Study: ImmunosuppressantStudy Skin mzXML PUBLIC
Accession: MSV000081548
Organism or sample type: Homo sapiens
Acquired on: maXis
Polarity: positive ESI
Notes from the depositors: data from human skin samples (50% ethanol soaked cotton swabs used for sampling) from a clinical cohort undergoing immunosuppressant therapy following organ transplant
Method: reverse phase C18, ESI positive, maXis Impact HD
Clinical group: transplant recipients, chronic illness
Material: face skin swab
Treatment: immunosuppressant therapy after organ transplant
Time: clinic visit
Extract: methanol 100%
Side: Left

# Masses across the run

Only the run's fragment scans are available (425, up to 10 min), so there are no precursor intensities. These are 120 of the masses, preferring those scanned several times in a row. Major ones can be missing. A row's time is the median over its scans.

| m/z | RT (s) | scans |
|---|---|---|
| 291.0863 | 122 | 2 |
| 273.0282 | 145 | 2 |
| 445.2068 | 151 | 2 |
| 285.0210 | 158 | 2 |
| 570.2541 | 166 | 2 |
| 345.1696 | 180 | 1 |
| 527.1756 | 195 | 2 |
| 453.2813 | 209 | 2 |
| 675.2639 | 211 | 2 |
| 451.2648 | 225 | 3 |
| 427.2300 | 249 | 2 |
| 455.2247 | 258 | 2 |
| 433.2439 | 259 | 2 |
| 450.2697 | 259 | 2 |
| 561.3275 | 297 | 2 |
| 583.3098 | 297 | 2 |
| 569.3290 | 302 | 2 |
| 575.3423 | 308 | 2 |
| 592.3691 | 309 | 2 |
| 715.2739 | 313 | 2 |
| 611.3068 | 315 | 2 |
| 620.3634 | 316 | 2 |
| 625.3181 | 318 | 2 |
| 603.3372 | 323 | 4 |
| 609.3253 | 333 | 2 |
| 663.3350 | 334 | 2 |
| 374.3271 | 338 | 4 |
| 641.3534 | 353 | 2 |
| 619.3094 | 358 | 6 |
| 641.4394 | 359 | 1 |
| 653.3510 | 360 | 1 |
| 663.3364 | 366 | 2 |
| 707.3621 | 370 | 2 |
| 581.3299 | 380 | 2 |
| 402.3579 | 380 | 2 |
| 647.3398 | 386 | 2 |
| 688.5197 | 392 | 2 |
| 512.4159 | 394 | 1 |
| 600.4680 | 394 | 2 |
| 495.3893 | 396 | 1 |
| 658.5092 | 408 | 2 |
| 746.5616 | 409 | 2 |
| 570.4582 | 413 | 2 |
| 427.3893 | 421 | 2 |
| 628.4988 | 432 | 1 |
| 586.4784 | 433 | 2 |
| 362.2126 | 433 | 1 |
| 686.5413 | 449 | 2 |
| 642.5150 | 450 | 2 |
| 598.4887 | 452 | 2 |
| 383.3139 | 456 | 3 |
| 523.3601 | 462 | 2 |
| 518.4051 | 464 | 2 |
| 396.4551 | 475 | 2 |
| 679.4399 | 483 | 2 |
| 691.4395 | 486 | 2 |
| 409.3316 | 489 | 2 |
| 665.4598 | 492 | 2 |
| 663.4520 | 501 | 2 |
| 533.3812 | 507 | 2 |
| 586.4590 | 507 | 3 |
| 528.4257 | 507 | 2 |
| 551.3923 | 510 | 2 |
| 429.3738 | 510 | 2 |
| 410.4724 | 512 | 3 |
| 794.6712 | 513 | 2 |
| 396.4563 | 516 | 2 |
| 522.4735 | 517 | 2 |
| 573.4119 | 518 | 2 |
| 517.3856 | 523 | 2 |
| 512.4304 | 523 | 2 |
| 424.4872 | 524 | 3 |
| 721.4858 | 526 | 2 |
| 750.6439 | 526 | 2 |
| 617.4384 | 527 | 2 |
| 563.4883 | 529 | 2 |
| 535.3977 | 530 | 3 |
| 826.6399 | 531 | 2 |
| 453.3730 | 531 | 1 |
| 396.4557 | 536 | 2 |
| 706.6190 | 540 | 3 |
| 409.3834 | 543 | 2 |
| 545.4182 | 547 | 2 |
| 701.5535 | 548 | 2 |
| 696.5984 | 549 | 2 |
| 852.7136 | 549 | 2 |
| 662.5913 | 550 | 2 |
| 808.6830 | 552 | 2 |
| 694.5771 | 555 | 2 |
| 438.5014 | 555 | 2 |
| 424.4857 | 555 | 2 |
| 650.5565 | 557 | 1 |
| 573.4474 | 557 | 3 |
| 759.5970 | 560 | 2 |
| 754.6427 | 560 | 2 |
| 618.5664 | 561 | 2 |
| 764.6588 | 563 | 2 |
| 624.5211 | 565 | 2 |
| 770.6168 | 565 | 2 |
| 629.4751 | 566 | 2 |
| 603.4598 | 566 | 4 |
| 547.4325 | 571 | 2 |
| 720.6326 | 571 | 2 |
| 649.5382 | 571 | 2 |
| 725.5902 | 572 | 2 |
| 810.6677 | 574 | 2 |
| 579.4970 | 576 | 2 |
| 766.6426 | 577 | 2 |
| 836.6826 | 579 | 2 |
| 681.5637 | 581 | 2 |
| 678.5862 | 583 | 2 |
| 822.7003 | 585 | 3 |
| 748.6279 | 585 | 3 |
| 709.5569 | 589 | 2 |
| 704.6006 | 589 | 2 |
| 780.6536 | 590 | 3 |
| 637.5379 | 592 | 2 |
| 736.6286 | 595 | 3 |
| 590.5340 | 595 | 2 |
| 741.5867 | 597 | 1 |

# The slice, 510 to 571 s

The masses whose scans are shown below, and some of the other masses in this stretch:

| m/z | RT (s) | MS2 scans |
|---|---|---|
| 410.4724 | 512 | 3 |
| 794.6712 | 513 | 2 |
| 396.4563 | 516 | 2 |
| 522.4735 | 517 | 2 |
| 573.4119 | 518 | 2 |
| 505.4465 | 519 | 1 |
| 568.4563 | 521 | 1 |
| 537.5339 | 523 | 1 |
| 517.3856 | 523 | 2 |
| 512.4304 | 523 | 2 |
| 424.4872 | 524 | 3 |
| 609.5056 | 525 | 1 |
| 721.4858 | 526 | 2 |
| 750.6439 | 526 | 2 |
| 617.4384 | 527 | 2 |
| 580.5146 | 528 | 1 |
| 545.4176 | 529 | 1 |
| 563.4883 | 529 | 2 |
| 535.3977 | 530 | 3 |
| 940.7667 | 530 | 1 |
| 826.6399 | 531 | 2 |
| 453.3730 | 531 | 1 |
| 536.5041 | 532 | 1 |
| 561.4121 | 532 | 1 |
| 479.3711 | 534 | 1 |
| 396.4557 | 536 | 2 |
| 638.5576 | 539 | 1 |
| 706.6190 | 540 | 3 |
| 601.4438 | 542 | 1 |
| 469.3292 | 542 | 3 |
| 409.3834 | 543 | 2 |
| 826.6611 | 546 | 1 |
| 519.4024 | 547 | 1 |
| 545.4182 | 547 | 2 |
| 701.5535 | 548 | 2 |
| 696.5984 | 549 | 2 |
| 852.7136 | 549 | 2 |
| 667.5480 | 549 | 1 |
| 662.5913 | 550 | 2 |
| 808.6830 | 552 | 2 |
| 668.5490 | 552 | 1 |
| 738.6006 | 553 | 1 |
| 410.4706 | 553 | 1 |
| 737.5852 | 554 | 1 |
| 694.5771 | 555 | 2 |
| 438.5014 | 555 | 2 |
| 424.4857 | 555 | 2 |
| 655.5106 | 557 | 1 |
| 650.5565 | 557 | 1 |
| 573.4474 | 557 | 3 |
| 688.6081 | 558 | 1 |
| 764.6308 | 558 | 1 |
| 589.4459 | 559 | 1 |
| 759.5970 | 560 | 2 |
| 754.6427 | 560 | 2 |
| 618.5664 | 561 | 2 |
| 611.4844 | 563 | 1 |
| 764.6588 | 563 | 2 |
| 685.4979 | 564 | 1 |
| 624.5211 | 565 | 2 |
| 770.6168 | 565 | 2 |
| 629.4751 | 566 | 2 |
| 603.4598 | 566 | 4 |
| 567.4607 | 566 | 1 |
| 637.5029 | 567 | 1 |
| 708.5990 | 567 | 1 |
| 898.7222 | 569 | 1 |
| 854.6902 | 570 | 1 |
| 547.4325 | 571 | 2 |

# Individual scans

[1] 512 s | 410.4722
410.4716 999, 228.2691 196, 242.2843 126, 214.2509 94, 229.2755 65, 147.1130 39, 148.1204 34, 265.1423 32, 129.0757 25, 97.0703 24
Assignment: Composition C28H60N+; not identified further.

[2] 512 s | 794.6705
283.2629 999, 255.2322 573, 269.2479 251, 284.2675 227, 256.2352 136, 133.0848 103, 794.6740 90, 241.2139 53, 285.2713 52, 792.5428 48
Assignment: Likely formula C44H88O10 ([M+NH4]+, ion C44H92NO10+).
Peaks: 794.6740 precursor; 283.2629 C18H35O2+; 269.2479 C17H33O2+; 255.2322 C16H31O2+
Ranked candidates for C44H88O10 [M+NH4]+: CCCCCCCCCCCCCCCC(=O)OCCOCCOCCOCCOCCOCCOCCOCCOCCCCCCCCCCCC 0.48; CCCCCCCCCCCCCCOCCOCCOCCOCCOCCOCCOCCOCCOC(=O)CCCCCCCCCCCCC (in silico) 0.05; none of these 0.47

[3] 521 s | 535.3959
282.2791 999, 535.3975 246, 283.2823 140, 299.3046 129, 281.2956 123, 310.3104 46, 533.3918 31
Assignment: Best ion formula, uncertain: C30H56NaO6+. This ion alone may not settle the call. Some main peaks are unassigned, so the spectrum may be mixed.

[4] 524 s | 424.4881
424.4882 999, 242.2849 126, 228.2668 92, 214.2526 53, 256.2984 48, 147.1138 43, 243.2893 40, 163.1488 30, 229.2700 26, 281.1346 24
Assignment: Best ion formula, uncertain: C29H62N+.

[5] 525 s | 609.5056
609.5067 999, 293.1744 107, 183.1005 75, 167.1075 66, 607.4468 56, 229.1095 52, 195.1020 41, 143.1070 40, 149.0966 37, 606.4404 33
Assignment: Fragments with one fitting formula: 149.0966 C10H13O+, 143.1070 C8H15O2+. No confident formula. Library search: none.

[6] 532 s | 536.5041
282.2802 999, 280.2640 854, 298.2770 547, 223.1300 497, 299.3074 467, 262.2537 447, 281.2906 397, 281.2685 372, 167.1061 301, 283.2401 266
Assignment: Best ion formula, uncertain: C34H66NO3+.

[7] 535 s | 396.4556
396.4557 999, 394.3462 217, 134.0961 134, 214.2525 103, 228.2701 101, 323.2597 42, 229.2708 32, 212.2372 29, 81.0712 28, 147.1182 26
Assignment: Best ion formula, uncertain: C27H58N+.

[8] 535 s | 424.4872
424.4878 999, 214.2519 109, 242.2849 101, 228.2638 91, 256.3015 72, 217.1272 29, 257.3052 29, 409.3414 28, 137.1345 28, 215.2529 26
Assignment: Composition C29H62N+; not identified further.

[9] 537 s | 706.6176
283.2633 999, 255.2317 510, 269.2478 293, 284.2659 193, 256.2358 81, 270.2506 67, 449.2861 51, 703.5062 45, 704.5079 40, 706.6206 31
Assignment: Ranked ion formulas (unconfirmed): C40H84NO8+ 0.30. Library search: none.

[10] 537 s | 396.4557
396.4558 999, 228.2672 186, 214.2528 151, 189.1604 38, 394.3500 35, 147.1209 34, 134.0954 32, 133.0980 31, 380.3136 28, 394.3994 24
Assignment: Best ion formula, uncertain: C27H58N+.

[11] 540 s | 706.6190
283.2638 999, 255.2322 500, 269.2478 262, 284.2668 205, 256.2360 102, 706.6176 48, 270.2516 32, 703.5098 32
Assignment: Ranked ion formulas (unconfirmed): C40H84NO8+ 0.68. If C40H84NO8+: assigned ions: 283.2638 C18H35O2+, 269.2478 C17H33O2+, 255.2322 C16H31O2+. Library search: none.

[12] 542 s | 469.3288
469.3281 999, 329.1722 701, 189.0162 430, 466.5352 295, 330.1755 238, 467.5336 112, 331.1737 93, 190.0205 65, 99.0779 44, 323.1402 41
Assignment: Tentatively Didecyl phthalate, CCCCCCCCCCOC(=O)c1ccccc1C(=O)OCCCCCCCCCC or a related isomer (C28H46O4, [M+Na]+).
Peaks: 469.3281 precursor; 329.1722 C18H26NaO4+; 189.0162 C8H6NaO4+
Ranked candidates for C28H46O4 [M+Na]+: Didecyl phthalate, CCCCCCCCCCOC(=O)c1ccccc1C(=O)OCCCCCCCCCC 0.26; bis(3-ethyl-2-methylheptan-2-yl) benzene-1,2-dicarboxylate, CCCCC(CC)C(C)(C)OC(=O)c1ccccc1C(=O)OC(C)(C)C(CC)CCCC 0.06; bis(2-propylheptyl) benzene-1,2-dicarboxylate, CCCCCC(CCC)COC(=O)c1ccccc1C(=O)OCC(CCC)CCCCC 0.05; none of these 0.63

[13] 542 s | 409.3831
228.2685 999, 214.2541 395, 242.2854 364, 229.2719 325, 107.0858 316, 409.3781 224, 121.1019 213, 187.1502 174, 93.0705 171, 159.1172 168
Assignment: Best ion formula, uncertain: C30H49+. A better scan would help confirm this. Some main peaks are unassigned, so the spectrum may be mixed.

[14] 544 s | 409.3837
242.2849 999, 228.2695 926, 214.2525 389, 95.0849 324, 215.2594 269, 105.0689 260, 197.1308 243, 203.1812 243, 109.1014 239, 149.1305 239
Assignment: Best ion formula, uncertain: C30H49+. A better scan would help confirm this. Some main peaks are unassigned, so the spectrum may be mixed.

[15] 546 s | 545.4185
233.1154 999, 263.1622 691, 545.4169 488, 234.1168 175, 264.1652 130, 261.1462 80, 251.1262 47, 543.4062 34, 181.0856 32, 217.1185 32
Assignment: Best ion formula, uncertain: C34H57O5+. A better scan would help confirm this.

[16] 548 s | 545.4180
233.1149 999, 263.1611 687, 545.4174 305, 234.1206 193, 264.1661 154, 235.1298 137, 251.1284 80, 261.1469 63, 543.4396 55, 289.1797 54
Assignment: Best ion formula, uncertain: C34H57O5+. A better scan would help confirm this.

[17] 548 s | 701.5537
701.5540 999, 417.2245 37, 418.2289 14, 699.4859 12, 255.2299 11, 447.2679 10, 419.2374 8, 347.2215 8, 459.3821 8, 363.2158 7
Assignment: Best ion formula, uncertain: C38H78NaO9+. This ion alone may not settle the call.

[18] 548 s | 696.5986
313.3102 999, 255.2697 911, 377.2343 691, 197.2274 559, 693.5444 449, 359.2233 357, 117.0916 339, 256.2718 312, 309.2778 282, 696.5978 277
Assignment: Best ion formula, uncertain: C38H82NO9+. A better scan would help confirm this.
Peaks: 696.5978 precursor; 313.3102 C20H41O2+; 309.2778 C20H37O2+; 255.2697 C17H35O+; 197.2274 C14H29+; 117.0916 C6H13O2+

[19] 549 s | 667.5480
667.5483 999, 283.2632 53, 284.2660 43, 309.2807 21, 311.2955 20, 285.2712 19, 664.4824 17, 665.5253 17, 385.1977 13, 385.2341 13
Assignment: No confident formula. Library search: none.

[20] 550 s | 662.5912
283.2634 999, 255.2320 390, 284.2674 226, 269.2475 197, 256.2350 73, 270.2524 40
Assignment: Tentatively CCCCCCCCCCCCCCCC(=O)OCCOCCOCCOCCOCCOCCCCCCCCCCCC or a related isomer (C38H76O7, [M+NH4]+).
Peaks: 283.2634 C18H35O2+; 269.2475 C17H33O2+; 255.2320 C16H31O2+

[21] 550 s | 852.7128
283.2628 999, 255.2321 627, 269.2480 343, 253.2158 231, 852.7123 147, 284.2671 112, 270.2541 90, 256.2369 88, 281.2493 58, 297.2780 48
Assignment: Likely formula C47H94O11 ([M+NH4]+, ion C47H98NO11+).
Peaks: 852.7123 precursor; 297.2780 C19H37O2+; 283.2628 C18H35O2+; 281.2493 C18H33O2+; 269.2480 C17H33O2+; 255.2321 C16H31O2+; 253.2158 C16H29O2+
Ranked candidates for C47H94O11 [M+NH4]+: CCCCCCCCCCCCCCCC(=O)OCCOCCOCCOCCOCCOCCOCCOCCOCCOCCCCCCCCCCCCC 0.47; none of these 0.53

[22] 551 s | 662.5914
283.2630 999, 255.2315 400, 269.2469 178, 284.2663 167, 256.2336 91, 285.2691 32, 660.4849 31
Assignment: Tentatively CCCCCCCCCCCCCCCC(=O)OCCOCCOCCOCCOCCOCCCCCCCCCCCC or a related isomer (C38H76O7, [M+NH4]+).
Peaks: 283.2630 C18H35O2+; 269.2469 C17H33O2+; 255.2315 C16H31O2+

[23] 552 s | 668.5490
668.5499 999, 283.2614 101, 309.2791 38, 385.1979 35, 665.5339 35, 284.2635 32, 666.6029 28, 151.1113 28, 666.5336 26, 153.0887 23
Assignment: No confident formula. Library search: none.

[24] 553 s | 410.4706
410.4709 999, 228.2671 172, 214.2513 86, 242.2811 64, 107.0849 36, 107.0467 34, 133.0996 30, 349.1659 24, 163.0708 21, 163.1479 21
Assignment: Best ion formula, uncertain: C28H60N+. A better scan would help confirm this.

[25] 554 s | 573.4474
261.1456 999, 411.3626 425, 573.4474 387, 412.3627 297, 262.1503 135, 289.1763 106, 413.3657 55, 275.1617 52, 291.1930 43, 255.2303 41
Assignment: Best ion formula, uncertain: C36H61O5+. A better scan would help confirm this. Some main peaks are unassigned, so the spectrum may be mixed.

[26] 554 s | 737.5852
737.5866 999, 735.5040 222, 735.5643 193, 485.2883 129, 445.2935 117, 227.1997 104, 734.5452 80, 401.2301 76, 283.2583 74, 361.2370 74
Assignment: No confident formula. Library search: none.

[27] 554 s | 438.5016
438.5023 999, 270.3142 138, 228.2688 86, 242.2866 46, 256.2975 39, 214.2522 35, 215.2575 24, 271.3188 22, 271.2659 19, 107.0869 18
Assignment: Best ion formula, uncertain: C30H64N+.

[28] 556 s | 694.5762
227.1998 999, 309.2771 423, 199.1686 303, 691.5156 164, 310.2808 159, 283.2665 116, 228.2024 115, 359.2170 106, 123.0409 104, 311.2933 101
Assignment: No confident formula. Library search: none.

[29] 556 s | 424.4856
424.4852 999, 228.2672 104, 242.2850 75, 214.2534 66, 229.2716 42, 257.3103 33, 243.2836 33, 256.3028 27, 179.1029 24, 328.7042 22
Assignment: Ranked ion formulas (unconfirmed): C29H62N+ 0.10. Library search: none.

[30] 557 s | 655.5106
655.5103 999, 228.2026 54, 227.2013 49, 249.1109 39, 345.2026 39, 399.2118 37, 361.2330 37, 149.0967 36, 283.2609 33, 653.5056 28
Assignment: Fragments with one fitting formula: 149.0967 C10H13O+. No confident formula. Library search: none.

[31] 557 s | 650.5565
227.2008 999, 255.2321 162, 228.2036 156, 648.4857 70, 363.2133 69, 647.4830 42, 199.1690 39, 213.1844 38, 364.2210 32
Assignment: Ranked ion formulas (unconfirmed): C36H76NO8+ 0.39. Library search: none.

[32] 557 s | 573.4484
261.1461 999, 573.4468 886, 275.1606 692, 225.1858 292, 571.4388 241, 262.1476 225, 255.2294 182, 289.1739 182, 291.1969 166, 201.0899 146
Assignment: No confident formula. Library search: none.

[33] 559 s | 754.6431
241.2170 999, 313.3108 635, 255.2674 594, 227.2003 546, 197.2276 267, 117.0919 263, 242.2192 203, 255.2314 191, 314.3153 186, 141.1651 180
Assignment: Fragments with one fitting formula: 117.0919 C6H13O2+. No confident formula. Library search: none.

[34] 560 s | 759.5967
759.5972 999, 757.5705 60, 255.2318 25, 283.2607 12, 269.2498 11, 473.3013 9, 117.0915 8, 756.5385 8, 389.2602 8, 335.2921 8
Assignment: Fragments with one fitting formula: 117.0915 C6H13O2+. No confident formula. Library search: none.

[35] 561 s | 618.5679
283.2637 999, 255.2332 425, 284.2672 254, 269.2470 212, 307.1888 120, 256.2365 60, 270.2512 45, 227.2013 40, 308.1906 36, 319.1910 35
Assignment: Likely formula C36H72O6 ([M+NH4]+, ion C36H76NO6+).
Peaks: 283.2637 C18H35O2+; 269.2470 C17H33O2+; 255.2332 C16H31O2+; 227.2013 C14H27O2+
Ranked candidates for C36H72O6 [M+NH4]+: 2-[2-[2-(2-dodecoxyethoxy)ethoxy]ethoxy]ethyl hexadecanoate, CCCCCCCCCCCCCCCC(=O)OCCOCCOCCOCCOCCCCCCCCCCCC 0.26; CCCCCCCCCCCCCCCCCCCCCCCCCCCC(=O)OCCOCCOCCOCCO (in silico) 0.09; none of these 0.65

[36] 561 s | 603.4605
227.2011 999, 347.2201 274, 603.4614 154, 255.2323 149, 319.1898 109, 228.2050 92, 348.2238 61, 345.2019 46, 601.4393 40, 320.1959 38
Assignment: Best ion formula, uncertain: C37H63O6+. A better scan would help confirm this.
Peaks: 603.4614 precursor; 347.2201 C21H31O4+; 319.1898 C19H27O4+; 255.2323 C16H31O2+; 227.2011 C14H27O2+

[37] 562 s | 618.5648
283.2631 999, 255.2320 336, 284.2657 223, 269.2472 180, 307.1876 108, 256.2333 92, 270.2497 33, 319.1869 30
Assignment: Likely formula C36H72O6 ([M+NH4]+, ion C36H76NO6+).
Peaks: 283.2631 C18H35O2+; 269.2472 C17H33O2+; 255.2320 C16H31O2+
Ranked candidates for C36H72O6 [M+NH4]+: 2-[2-[2-(2-dodecoxyethoxy)ethoxy]ethoxy]ethyl hexadecanoate, CCCCCCCCCCCCCCCC(=O)OCCOCCOCCOCCOCCCCCCCCCCCC 0.26; CCCCCCCCCCCCCCCCCCCCCCCCCCCC(=O)OCCOCCOCCOCCO (in silico) 0.09; none of these 0.65

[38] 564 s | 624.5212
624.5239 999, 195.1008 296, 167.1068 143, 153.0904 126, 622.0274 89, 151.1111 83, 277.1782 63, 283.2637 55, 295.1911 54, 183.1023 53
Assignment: Best ion formula, uncertain: C37H70NO6+.
Peaks: 624.5239 precursor; 295.1911 C17H27O4+; 283.2637 C18H35O2+; 277.1782 C17H25O3+; 195.1008 C11H15O3+; 183.1023 C10H15O3+; 167.1068 C10H15O2+; 153.0904 C9H13O2+; 151.1111 C10H15O+

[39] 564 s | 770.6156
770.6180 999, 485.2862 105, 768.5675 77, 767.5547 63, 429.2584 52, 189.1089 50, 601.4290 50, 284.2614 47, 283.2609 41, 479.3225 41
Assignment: Composition C44H84NO9+; not identified further. A better scan would help confirm this.

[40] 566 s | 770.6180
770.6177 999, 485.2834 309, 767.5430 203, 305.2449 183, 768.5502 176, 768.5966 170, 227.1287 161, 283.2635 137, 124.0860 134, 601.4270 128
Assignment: Best ion formula, uncertain: C44H84NO9+. A better scan would help confirm this.

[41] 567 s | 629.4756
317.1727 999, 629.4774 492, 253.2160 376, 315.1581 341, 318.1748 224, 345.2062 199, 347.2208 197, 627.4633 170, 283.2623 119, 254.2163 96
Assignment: Best ion formula, uncertain: C37H66NaO6+. This ion alone may not settle the call.
Peaks: 629.4774 precursor; 345.2062 C21H29O4+; 317.1727 C17H26NaO4+; 283.2623 C18H35O2+; 253.2160 C16H29O2+

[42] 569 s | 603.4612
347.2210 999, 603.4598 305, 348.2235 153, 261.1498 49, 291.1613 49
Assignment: Best ion formula, uncertain: C37H63O6+. A better scan would help confirm this.
Peaks: 603.4598 precursor; 347.2210 C21H31O4+; 261.1498 C16H21O3+

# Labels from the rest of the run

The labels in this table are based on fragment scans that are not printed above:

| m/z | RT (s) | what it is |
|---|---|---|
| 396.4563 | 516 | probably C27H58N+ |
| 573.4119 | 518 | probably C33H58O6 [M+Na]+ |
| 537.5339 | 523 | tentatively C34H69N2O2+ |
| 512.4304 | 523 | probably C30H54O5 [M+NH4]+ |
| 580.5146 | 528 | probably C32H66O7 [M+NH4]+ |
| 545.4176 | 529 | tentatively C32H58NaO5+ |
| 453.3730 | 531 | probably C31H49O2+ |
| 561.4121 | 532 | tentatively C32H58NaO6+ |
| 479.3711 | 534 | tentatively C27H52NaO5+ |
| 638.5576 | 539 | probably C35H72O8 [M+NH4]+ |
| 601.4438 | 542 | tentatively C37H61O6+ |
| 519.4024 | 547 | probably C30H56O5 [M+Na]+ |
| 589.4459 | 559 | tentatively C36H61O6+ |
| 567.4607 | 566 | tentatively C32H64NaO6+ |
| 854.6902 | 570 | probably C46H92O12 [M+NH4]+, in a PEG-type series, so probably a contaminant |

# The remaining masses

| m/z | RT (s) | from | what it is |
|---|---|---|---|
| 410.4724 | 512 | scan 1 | probably C28H60N+ |
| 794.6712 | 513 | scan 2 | probably C44H88O10 [M+NH4]+ |
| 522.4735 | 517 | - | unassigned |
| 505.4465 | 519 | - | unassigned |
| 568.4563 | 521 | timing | probably [M+NH4]+ of the molecule that gives 573.4119 (C33H58O6) |
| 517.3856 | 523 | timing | probably [M+Na]+ of the molecule that gives 512.4304 (C30H54O5) |
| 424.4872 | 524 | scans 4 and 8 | tentatively C29H62N+ |
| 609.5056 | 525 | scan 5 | unassigned |
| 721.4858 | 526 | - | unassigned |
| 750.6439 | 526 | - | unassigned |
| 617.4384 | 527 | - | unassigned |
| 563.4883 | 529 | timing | probably [M+H]+ of the molecule that gives 580.5146 (C32H66O7) |
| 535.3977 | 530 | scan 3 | tentatively C30H56NaO6+ (the spectrum may be mixed) |
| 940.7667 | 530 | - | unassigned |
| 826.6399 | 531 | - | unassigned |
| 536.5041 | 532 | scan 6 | tentatively C34H66NO3+ |
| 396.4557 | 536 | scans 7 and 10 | tentatively C27H58N+ |
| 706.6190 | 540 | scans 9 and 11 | unassigned |
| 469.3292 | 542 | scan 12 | tentatively Didecyl phthalate or an isomer, C28H46O4 [M+Na]+, usually a lab contaminant |
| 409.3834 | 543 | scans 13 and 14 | tentatively C30H49+ (the spectrum may be mixed) |
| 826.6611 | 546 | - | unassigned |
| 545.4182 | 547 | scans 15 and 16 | tentatively C34H57O5+ |
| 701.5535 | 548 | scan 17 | tentatively C38H78NaO9+ |
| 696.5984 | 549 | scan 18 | tentatively C38H82NO9+ |
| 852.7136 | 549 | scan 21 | probably C47H94O11 [M+NH4]+ |
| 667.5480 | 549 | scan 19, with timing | probably [M+Na]+ of the molecule that gives 662.5913 (C38H76O7), usually a lab contaminant |
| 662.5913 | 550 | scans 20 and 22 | tentatively CCCCCCCCCCCCCCCC(=O)OCCOCCOCCOCCOCCOCCCCCCCCCCCC or an isomer, C38H76O7 [M+NH4]+, usually a lab contaminant |
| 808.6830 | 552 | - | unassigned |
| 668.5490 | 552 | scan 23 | unassigned |
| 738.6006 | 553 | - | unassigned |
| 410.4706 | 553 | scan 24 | tentatively C28H60N+ |
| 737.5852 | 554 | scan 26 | unassigned |
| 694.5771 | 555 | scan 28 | unassigned |
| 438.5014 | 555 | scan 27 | tentatively C30H64N+ |
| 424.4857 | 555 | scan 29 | unassigned |
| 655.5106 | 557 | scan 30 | unassigned |
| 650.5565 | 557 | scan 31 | unassigned |
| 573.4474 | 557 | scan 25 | tentatively C36H61O5+ (the spectrum may be mixed) |
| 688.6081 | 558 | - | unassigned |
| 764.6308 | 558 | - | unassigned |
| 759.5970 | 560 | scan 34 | unassigned |
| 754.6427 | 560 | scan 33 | unassigned |
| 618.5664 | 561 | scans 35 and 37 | probably C36H72O6 [M+NH4]+ |
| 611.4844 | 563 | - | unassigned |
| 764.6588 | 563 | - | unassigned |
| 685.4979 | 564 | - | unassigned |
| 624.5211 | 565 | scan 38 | tentatively C37H70NO6+ |
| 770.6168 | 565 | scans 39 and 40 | probably C44H84NO9+ |
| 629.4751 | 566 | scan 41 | tentatively C37H66NaO6+ |
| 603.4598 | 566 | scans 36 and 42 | tentatively C37H63O6+ |
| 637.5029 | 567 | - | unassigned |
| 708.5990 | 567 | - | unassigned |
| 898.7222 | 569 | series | probably an ethoxylated polymer, in a series 44.026 Da apart in neutral mass |
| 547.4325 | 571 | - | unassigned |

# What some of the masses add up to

- At 518 s, 2 masses probably come from one molecule, C33H58O6: 573.4119 [M+Na]+ and 568.4563 [M+NH4]+.
- At 523 s, 2 masses probably come from one molecule, C30H54O5: 512.4304 [M+NH4]+ and 517.3856 [M+Na]+.
- At 528 s, 2 masses probably come from one molecule, C32H66O7: 580.5146 [M+NH4]+ and 563.4883 [M+H]+.
- At 550 s, 2 masses probably come from one molecule, tentatively CCCCCCCCCCCCCCCC(=O)OCCOCCOCCOCCOCCOCCCCCCCCCCCC or an isomer (C38H76O7), usually a lab contaminant: 662.5913 [M+NH4]+ and 667.5480 [M+Na]+.